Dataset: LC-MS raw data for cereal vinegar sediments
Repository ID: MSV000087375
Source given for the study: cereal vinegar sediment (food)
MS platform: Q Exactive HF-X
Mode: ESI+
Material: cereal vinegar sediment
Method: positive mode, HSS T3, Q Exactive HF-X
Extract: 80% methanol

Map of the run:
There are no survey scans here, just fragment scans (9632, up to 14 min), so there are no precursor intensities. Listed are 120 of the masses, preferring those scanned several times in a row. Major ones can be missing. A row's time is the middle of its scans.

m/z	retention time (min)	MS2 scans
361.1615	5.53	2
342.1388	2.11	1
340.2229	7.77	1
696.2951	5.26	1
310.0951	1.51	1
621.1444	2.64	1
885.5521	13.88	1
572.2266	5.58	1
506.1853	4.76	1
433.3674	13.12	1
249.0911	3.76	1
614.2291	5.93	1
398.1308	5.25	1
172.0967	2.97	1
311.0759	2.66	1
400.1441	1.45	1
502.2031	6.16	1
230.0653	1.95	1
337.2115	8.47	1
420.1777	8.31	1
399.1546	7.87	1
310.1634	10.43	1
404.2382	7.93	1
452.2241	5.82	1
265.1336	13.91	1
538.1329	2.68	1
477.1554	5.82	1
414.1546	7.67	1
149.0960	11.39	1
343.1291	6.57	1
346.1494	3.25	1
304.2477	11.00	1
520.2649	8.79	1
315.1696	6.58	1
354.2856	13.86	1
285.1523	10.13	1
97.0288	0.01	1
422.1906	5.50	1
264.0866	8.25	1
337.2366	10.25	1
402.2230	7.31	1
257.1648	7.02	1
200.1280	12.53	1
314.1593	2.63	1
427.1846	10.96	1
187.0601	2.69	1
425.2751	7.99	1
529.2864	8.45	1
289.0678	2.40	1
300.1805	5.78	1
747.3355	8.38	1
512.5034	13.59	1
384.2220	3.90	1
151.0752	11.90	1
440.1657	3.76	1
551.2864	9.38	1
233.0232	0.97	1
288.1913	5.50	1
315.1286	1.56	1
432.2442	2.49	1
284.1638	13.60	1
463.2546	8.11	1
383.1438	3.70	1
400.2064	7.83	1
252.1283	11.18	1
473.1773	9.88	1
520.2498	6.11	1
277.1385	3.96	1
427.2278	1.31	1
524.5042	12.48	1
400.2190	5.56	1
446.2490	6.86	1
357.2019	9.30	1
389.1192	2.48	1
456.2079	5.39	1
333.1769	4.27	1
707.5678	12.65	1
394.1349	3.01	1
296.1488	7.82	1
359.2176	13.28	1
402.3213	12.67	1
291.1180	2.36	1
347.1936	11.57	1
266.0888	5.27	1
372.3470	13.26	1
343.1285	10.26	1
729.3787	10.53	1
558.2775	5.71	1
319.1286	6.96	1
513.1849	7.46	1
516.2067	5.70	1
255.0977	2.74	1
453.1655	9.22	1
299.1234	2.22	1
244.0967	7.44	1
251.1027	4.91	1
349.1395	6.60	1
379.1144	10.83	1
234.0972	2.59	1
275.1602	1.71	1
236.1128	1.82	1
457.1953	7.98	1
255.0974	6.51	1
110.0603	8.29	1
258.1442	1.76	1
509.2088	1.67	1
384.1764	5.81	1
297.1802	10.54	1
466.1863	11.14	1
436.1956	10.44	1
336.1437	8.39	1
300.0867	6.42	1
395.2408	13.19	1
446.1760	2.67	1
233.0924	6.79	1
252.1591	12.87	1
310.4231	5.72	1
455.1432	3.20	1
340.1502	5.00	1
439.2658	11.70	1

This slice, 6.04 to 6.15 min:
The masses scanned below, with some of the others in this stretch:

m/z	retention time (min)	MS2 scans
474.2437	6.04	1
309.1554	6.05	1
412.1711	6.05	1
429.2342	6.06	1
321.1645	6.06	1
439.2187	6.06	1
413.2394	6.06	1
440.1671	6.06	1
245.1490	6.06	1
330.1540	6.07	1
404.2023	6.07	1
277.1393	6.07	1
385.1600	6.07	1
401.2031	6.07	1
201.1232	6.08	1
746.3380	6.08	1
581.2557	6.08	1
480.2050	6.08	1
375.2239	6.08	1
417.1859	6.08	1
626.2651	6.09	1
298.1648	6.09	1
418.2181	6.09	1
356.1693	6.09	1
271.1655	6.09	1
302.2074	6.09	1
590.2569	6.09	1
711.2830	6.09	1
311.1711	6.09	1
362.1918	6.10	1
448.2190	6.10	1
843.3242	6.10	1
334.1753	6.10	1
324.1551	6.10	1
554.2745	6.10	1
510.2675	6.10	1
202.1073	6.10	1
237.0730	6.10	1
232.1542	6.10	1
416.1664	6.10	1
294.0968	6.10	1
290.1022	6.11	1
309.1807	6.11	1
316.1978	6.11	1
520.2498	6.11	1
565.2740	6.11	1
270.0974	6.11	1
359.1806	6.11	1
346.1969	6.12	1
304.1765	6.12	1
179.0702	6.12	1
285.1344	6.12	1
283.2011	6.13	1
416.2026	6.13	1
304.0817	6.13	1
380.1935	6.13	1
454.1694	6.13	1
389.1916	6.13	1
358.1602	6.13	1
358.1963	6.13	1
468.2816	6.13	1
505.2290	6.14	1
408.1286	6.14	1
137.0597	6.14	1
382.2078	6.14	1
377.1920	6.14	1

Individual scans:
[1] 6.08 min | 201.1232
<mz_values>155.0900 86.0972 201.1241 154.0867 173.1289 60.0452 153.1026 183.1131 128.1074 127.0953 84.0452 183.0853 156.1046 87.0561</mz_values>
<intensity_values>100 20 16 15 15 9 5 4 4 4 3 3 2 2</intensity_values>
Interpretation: Assigned ions: 173.1289 C8H17N2O2+, 154.0867 C8H12NO2+, 86.0972 C5H12N+. The ion is C9H17N2O3+. Much of the strong signal is not assigned to this ion.

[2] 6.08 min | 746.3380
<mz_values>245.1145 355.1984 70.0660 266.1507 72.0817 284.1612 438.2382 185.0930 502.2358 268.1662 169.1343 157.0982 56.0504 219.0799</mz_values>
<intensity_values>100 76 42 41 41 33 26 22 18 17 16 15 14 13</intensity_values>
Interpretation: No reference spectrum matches. Formula: undetermined. Low-mass fragments fit 169.1343 C9H17N2O+, 157.0982 C7H13N2O2+.

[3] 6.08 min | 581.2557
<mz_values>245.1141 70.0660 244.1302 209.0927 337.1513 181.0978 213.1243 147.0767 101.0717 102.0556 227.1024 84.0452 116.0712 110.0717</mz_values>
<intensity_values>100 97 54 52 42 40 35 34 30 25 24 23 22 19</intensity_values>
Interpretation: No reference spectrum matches. Formula: undetermined. Low-mass fragments fit 147.0767 C5H11N2O3+, 116.0712 C5H10NO2+, 102.0556 C4H8NO2+, 101.0717 C4H9N2O+, 84.0452 C4H6NO+. Possible markers: 84.0452 (glutamate or glutamine fragment).

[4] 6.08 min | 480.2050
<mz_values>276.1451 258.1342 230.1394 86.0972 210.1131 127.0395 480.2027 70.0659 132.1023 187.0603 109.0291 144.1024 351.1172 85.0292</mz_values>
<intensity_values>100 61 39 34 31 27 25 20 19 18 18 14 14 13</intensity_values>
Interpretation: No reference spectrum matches. Formula: undetermined. Low-mass fragments fit 132.1023 C6H14NO2+, 127.0395 C6H7O3+, 109.0291 C6H5O2+, 86.0972 C5H12N+, 70.0659 C4H8N+. Possible markers: 86.0972 (leucine or isoleucine immonium), 70.0659 (proline immonium).

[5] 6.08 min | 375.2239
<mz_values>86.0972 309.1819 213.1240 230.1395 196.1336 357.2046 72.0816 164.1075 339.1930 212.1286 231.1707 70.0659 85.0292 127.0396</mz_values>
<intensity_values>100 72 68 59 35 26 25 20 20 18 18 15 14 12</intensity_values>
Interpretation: Ion formula probably C16H31N4O6+. This ion alone may not settle the call. Confidence 0.79.

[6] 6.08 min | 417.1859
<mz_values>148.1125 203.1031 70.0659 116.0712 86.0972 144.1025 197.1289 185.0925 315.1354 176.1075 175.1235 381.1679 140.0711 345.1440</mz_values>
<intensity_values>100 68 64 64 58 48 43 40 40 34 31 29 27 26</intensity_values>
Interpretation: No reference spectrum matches. Candidate ion formulas, none certain: C18H29N2O9+ 0.51. The first would be C18H28N2O9 as [M+H]+. If C18H29N2O9+: fragments: 203.1031 C8H15N2O4+, 148.1125 C10H14N+.

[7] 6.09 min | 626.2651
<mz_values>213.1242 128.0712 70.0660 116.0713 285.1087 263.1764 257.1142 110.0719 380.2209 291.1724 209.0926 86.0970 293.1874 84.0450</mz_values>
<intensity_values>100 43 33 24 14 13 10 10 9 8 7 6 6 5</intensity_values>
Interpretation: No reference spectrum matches. Formula: undetermined. Low-mass fragments fit 128.0712 C6H10NO2+, 116.0713 C5H10NO2+, 110.0719 C5H8N3+, 86.0970 C5H12N+, 84.0450 C4H6NO+.

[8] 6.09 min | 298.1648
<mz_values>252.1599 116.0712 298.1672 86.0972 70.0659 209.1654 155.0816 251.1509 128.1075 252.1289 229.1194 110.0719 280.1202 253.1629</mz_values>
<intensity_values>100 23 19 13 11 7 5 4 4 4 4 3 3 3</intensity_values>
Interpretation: C15H24NO5+; most likely C15H23NO5 as [M+H]+. No structure assigned. Confidence 0.86. Class: Carboxylic acids and derivatives.

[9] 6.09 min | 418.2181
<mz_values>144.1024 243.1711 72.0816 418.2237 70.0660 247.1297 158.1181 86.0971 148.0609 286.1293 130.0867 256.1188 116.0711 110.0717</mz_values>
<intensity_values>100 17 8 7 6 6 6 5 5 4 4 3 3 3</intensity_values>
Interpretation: C18H32N3O8+; most likely C18H31N3O8 as [M+H]+. No structure assigned. Confidence 0.95.

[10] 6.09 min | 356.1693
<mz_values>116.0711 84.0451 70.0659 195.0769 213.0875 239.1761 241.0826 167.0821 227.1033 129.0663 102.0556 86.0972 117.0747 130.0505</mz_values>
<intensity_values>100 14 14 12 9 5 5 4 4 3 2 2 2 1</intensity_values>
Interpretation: Ion formula probably C17H26NO7+. This ion alone may not settle the call. Confidence 0.64.

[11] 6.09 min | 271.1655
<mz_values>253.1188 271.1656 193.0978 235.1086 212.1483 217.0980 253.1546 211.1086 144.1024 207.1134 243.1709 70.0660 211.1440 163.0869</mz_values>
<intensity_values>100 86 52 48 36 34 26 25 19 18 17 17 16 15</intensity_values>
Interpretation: Ion formula probably C13H23N2O4+. This scan alone may not settle the call.

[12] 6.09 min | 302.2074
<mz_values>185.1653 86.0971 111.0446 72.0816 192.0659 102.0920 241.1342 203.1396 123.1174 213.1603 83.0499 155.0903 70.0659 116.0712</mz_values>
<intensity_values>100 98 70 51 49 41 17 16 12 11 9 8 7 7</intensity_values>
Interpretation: Assigned ions: 185.1653 C10H21N2O+, 86.0971 C5H12N+. C14H28N3O4+; most likely C14H27N3O4 as [M+H]+. No structure assigned. Confidence 0.98.

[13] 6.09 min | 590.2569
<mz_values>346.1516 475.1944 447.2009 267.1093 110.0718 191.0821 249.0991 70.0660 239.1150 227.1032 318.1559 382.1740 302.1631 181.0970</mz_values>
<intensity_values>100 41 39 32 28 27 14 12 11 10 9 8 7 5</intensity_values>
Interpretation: Peaks explained: 475.1944 C21H27N6O7+, 447.2009 C20H27N6O6+, 249.0991 C11H13N4O3+, 191.0821 C10H11N2O2+, 110.0718 C5H8N3+, 70.0660 C4H8N+. C26H36N7O9+; most likely C26H35N7O9 as [M+H]+. No structure assigned. Confidence 0.90.

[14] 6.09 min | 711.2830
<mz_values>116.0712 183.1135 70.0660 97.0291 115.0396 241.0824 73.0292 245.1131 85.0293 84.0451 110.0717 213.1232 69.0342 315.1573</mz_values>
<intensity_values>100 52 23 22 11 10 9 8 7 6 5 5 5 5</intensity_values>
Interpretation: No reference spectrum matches. Formula: undetermined. Low-mass fragments fit 116.0712 C5H10NO2+, 115.0396 C5H7O3+, 97.0291 C5H5O2+, 73.0292 C3H5O2+, 70.0660 C4H8N+. Possible markers: 70.0660 (proline immonium).

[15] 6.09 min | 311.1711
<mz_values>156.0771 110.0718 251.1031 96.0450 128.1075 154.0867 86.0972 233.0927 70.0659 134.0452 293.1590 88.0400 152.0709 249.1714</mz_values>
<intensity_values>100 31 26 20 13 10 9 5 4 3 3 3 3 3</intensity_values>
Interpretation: C14H23N4O4+; most likely C14H22N4O4 as [M+H]+. No structure assigned. Confidence 0.99. Class: Carboxylic acids and derivatives.

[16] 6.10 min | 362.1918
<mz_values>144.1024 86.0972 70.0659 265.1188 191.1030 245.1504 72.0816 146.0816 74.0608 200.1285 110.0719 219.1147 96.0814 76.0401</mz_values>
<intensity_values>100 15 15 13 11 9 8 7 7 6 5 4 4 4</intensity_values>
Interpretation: C15H28N3O7+; most likely C15H27N3O7 as [M+H]+. No structure assigned. Confidence 0.85.

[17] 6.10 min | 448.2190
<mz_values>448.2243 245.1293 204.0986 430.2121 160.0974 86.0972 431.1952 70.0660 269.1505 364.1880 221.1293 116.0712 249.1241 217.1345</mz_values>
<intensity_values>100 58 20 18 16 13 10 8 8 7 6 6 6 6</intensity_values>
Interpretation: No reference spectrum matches. Candidate ion formulas, none certain: C24H31N3NaO4+ 0.08. Losses from the precursor: NH3 to 431.1952. Low-mass fragments fit 160.0974 C7H14NO3+, 116.0712 C5H10NO2+, 86.0972 C5H12N+. Possible markers: 86.0972 (leucine or isoleucine immonium).

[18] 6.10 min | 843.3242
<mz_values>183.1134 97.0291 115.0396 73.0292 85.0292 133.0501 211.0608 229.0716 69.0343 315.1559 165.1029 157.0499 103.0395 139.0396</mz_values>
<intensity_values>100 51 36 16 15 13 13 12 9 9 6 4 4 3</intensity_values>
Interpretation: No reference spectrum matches. Formula: undetermined. Low-mass fragments fit 133.0501 C5H9O4+, 115.0396 C5H7O3+, 97.0291 C5H5O2+, 85.0292 C4H5O2+, 73.0292 C3H5O2+.

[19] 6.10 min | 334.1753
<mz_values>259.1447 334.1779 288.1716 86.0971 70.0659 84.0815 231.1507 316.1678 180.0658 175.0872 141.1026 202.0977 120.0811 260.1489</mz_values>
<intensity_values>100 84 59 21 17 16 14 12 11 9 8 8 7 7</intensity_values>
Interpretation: C17H24N3O4+; most likely C17H23N3O4 as [M+H]+. No structure assigned. Confidence 0.76.

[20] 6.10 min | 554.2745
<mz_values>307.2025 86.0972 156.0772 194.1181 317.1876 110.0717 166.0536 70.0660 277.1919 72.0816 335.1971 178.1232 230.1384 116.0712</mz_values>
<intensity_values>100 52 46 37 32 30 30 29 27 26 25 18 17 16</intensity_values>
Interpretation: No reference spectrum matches. Formula: undetermined. Low-mass fragments fit 156.0772 C6H10N3O2+, 110.0717 C5H8N3+, 86.0972 C5H12N+, 72.0816 C4H10N+, 70.0660 C4H8N+. Possible markers: 110.0717 (histidine immonium), 86.0972 (leucine or isoleucine immonium), 70.0660 (proline immonium).

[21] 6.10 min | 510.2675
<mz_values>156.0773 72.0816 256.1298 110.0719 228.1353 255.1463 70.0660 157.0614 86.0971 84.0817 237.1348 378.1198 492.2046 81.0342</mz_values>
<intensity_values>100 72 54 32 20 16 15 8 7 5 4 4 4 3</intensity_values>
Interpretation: Fragment formulas: 256.1298 C11H18N3O4+, 156.0773 C6H10N3O2+, 72.0816 C4H10N+. C22H36N7O7+; most likely C22H35N7O7 as [M+H]+. No structure assigned. Confidence 0.83.

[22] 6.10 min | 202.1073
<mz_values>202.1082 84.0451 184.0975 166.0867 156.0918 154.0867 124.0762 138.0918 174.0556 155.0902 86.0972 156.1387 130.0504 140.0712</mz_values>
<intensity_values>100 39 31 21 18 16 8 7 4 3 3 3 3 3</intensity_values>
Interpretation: Fragments: 184.0975 C9H14NO3+, 166.0867 C9H12NO2+, 154.0867 C8H12NO2+, 138.0918 C8H12NO+, 124.0762 C7H10NO+, 84.0451 C4H6NO+. The ion is C9H16NO4+. Confidence 0.99.

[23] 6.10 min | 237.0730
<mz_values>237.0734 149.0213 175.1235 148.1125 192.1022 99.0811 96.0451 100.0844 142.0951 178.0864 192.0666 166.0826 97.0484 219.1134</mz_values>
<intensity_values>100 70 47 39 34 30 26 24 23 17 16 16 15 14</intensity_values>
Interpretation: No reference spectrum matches. Formula: undetermined. Low-mass fragments fit 99.0811 C6H11O+.

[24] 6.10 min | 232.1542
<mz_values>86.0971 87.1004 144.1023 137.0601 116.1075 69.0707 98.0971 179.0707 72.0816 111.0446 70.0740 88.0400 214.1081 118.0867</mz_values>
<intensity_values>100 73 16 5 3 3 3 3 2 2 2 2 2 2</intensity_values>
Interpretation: The ion is C11H22NO4+. Confidence 1.00. Class: Carboxylic acids and derivatives.

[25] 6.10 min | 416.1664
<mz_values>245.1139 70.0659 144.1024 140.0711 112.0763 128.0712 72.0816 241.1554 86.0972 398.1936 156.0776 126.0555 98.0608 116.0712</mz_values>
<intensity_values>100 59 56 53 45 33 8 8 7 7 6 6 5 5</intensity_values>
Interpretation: Ion formula probably C17H26N3O9+. Confidence 0.56.

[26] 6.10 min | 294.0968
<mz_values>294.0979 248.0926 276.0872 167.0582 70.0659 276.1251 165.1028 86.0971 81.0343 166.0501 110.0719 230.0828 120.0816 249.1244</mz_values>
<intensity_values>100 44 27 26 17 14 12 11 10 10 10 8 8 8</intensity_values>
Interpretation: The ion is C14H16NO6+. Confidence 0.98.

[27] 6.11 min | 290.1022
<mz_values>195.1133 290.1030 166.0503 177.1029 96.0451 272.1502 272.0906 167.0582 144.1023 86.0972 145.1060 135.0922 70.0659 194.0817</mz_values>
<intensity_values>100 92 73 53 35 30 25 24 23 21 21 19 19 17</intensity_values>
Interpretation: Peaks explained: 194.0817 C10H12NO3+, 166.0503 C8H8NO3+, 96.0451 C5H6NO+, 70.0659 C4H8N+. Ion formula probably C15H16NO5+.

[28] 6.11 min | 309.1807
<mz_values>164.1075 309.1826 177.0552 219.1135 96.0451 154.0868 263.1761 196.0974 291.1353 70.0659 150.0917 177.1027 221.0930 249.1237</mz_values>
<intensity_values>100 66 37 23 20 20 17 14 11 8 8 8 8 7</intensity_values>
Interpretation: Ion formula probably C16H25N2O4+. Confidence 0.82.

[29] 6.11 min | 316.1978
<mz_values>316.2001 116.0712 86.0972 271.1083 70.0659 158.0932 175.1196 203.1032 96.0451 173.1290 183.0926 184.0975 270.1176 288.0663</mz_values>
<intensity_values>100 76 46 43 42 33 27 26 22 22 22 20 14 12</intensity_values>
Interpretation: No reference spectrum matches. Formula: undetermined. Low-mass fragments fit 158.0932 C6H12N3O2+, 116.0712 C5H10NO2+, 96.0451 C5H6NO+, 86.0972 C5H12N+, 70.0659 C4H8N+. Possible markers: 86.0972 (leucine or isoleucine immonium), 70.0659 (proline immonium).

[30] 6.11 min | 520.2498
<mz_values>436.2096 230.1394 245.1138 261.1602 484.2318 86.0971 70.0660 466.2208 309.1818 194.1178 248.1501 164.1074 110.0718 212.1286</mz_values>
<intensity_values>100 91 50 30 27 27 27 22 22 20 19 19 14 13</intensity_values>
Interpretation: C22H38N3O11+; most likely C22H37N3O11 as [M+H]+. No structure assigned. Confidence 0.83.

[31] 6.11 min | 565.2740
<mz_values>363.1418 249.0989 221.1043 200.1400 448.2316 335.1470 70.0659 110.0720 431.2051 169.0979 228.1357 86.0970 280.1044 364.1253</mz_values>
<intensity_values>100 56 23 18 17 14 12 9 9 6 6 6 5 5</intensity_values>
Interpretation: C24H37N8O8+; most likely C24H36N8O8 as [M+H]+. No structure assigned. Confidence 0.98. Class: Polypeptides.

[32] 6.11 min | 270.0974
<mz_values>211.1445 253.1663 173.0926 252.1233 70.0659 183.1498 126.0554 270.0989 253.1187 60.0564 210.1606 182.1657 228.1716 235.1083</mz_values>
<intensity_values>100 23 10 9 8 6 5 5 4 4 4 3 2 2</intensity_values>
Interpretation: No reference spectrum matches. Formula: undetermined. Low-mass fragments fit 70.0659 C4H8N+.

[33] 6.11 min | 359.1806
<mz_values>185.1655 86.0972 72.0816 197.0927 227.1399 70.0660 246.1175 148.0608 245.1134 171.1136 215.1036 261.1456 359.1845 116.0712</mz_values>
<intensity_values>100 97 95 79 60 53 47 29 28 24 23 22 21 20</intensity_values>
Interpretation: Ion formula probably C16H27N2O7+. This ion alone may not settle the call. Confidence 0.68.

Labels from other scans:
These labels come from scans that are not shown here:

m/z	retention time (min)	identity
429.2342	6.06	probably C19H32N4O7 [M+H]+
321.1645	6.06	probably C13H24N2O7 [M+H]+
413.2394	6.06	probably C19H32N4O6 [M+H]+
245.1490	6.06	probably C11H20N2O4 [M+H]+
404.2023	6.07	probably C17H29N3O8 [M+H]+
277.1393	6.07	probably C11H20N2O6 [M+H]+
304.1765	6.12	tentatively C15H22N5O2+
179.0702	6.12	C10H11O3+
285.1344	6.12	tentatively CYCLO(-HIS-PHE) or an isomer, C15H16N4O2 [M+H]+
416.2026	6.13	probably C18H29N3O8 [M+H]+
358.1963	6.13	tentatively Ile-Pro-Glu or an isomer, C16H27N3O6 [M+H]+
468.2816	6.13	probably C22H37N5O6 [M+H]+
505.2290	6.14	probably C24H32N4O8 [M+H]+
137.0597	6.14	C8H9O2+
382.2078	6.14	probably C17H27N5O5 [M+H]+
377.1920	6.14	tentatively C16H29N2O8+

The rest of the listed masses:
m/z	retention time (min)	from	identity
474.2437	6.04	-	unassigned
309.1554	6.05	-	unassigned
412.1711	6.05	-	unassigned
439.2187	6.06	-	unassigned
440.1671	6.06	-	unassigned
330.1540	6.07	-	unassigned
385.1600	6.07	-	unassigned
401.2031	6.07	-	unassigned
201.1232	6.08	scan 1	probably C9H17N2O3+ (the spectrum may be mixed)
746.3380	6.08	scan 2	unassigned
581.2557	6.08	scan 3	unassigned
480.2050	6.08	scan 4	unassigned
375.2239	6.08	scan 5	tentatively C16H31N4O6+
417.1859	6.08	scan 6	unassigned
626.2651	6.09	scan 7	unassigned
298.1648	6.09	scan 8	probably C15H23NO5 [M+H]+
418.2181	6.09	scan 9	probably C18H31N3O8 [M+H]+
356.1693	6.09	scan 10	tentatively C17H26NO7+
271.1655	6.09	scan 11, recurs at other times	tentatively C13H23N2O4+ (perhaps background, or a peak's tail)
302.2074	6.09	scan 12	probably C14H27N3O4 [M+H]+
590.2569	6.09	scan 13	probably C26H35N7O9 [M+H]+
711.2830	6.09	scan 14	unassigned
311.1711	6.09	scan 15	probably C14H22N4O4 [M+H]+
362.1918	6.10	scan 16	probably C15H27N3O7 [M+H]+
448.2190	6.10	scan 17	unassigned
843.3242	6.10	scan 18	unassigned
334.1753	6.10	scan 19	probably C17H23N3O4 [M+H]+
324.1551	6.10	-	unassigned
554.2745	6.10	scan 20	unassigned
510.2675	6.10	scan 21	probably C22H35N7O7 [M+H]+
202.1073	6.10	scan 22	C9H16NO4+
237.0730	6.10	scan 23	unassigned
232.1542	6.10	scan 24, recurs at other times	C11H22NO4+ (perhaps background, or a peak's tail)
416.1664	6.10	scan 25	tentatively C17H26N3O9+
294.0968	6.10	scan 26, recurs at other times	C14H16NO6+ (perhaps background, or a peak's tail)
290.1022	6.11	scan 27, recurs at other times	tentatively C15H16NO5+ (perhaps background, or a peak's tail)
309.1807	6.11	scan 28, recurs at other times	tentatively C16H25N2O4+ (perhaps background, or a peak's tail)
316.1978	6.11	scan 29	unassigned
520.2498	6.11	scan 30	probably C22H37N3O11 [M+H]+
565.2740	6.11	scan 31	probably C24H36N8O8 [M+H]+
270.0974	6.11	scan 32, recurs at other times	unassigned (perhaps background, or a peak's tail)
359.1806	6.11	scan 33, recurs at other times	tentatively C16H27N2O7+ (perhaps background, or a peak's tail)
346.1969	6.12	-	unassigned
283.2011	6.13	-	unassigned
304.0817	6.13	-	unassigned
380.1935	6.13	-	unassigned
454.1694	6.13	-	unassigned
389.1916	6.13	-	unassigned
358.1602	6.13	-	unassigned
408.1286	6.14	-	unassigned